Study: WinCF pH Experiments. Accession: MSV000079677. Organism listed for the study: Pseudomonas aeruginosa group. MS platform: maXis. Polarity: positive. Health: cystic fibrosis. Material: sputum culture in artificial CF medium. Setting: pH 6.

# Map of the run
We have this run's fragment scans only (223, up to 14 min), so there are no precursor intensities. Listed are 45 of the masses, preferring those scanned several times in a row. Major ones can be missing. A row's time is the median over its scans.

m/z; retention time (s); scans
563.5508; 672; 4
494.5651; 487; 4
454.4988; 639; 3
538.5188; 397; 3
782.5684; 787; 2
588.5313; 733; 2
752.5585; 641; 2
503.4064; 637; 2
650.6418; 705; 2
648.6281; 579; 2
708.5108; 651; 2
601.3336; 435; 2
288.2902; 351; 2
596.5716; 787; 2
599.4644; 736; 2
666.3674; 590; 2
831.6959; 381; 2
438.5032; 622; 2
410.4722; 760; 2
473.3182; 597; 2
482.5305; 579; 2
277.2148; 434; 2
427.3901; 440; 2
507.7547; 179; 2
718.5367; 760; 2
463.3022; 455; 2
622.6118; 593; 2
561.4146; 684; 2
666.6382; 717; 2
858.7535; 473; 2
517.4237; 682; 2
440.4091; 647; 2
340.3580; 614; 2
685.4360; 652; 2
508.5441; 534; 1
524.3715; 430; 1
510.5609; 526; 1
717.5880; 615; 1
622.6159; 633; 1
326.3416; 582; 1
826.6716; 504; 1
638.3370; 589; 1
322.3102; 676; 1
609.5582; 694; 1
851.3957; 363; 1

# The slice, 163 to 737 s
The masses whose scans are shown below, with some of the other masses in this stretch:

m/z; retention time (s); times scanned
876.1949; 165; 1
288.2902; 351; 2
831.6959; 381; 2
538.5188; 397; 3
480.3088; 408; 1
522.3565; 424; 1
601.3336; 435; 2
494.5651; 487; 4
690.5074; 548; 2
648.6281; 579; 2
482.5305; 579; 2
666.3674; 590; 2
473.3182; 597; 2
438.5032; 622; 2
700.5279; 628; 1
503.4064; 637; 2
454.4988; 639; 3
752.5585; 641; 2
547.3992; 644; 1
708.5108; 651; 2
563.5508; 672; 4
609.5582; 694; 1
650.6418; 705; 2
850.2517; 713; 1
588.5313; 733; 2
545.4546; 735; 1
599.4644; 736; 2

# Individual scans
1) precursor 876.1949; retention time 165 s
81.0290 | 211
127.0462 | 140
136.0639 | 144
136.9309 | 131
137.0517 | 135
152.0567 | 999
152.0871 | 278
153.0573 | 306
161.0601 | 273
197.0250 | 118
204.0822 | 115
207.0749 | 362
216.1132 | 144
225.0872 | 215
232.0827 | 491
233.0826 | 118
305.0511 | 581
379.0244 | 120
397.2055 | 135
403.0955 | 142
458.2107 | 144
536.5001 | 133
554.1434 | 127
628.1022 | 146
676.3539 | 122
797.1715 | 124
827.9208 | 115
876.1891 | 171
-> Best ion formula, uncertain: C30H40N9O18P2+. Confidence 0.57. Class: Pyrimidine nucleotides.
Chance of each structure for C30H39N9O18P2 [M+H]+:
  Cc1cn(C2CC(O)C(COP(=O)(O)OC3CC(n4cnc5c(=O)[nH]c(N)nc54)OC3COP(=O)(O)OC3CC(n4cc(C)c(=O)[nH]c4=O)OC3CO)O2)c(=O)[nH]c1=O: 0.18
  Cc1cn(C2CC(OP(=O)(O)OCC3OC(n4cc(C)c(=O)[nH]c4=O)CC3OP(=O)(O)OCC3OC(n4cnc5c(=O)[nH]c(N)nc54)CC3O)C(CO)O2)c(=O)[nH]c1=O: 0.12
  something else: 0.70

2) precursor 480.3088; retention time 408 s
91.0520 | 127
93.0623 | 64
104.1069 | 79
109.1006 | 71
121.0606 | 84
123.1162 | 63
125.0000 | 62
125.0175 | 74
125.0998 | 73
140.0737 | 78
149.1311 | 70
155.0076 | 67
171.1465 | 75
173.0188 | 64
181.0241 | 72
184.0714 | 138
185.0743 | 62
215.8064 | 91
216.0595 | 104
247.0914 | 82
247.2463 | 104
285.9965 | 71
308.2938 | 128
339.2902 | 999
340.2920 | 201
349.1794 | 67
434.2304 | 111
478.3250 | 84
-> Assigned product ions: 339.2902 C21H39O3+, 308.2938 C20H38NO+, 104.1069 C5H14NO+. The ion is C23H47NO7P+. Confidence 0.99.

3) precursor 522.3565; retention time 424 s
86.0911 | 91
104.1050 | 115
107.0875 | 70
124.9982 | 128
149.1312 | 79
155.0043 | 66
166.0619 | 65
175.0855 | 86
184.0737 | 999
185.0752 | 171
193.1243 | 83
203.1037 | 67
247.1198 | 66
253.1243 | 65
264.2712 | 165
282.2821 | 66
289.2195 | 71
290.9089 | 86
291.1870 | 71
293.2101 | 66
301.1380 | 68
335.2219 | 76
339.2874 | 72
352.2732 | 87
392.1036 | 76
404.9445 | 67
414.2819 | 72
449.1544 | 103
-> Fragments: 339.2874 C21H39O3+, 166.0619 C5H13NO3P+. The ion is C26H53NO7P+. Confidence 0.98.

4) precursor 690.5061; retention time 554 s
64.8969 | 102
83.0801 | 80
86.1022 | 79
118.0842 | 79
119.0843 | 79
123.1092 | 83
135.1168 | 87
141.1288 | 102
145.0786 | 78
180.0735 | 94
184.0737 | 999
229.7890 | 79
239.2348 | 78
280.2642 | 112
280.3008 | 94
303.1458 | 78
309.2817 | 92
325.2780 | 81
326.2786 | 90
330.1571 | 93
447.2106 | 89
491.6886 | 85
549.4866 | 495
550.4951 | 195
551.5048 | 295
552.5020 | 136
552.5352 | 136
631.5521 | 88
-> Assigned product ions: 552.5352 C35H70NO3+, 551.5048 C35H67O4+, 550.4951 C31H69NO4P+, 549.4866 C35H65O4+, 280.3008 C19H38N+, 280.2642 C18H34NO+. The ion is C37H73NO8P+. Confidence 0.93.

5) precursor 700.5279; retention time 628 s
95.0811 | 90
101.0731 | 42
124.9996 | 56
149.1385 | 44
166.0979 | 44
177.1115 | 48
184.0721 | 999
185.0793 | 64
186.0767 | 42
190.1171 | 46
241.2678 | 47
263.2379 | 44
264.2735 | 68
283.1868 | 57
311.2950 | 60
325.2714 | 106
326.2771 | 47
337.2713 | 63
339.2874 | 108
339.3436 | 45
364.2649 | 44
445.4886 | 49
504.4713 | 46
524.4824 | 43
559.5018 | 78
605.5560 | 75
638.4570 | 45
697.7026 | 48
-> Assigned ions: 339.2874 C21H39O3+, 337.2713 C21H37O3+, 325.2714 C20H37O3+. Best ion formula, uncertain: C39H75NO7P+. Confidence 0.74.

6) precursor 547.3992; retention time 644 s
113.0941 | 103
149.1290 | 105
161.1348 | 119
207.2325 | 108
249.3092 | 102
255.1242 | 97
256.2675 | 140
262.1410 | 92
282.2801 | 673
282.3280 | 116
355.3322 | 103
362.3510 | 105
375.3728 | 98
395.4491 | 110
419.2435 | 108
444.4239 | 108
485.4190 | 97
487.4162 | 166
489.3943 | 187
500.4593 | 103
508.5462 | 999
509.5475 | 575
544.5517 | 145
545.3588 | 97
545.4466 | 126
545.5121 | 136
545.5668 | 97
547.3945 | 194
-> Best ion formula, uncertain: C33H55O6+. A better scan would help confirm this. Some main peaks are unassigned, so the spectrum may be mixed.

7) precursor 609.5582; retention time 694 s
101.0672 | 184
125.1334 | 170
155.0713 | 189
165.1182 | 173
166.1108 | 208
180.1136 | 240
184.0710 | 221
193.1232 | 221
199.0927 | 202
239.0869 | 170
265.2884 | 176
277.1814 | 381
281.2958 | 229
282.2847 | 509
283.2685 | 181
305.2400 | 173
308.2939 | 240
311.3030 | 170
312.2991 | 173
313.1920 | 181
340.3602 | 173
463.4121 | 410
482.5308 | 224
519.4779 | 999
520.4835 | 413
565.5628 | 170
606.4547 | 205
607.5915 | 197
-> By mass alone: 125.1334 C9H17+.

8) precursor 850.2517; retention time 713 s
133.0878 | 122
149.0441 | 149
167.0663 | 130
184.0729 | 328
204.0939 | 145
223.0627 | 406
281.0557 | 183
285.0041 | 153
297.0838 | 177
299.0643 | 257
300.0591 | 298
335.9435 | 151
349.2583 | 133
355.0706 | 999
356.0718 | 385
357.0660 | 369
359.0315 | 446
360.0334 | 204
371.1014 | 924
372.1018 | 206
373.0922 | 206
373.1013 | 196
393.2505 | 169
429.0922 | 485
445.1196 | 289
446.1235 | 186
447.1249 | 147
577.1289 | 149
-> Reads as siloxane background ion. A better scan would help confirm this. Confidence 0.93.

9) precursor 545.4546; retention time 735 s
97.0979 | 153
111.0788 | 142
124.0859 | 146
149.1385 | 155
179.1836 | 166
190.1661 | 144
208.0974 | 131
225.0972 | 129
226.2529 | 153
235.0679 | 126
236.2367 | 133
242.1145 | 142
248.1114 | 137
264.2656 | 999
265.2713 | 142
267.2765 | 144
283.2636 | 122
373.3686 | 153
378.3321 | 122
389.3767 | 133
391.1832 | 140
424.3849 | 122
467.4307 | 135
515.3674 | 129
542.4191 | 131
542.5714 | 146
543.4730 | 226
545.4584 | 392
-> By mass alone: 149.1385 C5H17N4O+.

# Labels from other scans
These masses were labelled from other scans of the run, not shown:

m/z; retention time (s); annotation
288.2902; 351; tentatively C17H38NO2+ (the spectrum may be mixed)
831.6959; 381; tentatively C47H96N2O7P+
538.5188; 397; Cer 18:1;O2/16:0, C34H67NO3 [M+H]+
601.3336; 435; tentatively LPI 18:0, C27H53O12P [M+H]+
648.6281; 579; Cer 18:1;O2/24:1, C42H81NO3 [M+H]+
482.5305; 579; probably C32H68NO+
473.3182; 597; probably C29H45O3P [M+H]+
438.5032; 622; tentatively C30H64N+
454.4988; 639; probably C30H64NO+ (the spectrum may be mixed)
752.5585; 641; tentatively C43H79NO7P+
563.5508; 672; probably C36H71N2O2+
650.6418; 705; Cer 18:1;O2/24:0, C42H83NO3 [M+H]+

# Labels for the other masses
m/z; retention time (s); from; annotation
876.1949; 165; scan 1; tentatively C30H40N9O18P2+
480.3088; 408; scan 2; C23H47NO7P+
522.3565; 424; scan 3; C26H53NO7P+
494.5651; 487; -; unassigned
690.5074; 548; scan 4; C37H73NO8P+
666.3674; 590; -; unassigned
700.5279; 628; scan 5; tentatively C39H75NO7P+
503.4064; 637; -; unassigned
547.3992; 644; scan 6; tentatively C33H55O6+ (the spectrum may be mixed)
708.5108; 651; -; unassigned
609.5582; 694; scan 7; unassigned
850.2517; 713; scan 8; probably a siloxane background ion
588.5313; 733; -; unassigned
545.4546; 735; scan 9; unassigned
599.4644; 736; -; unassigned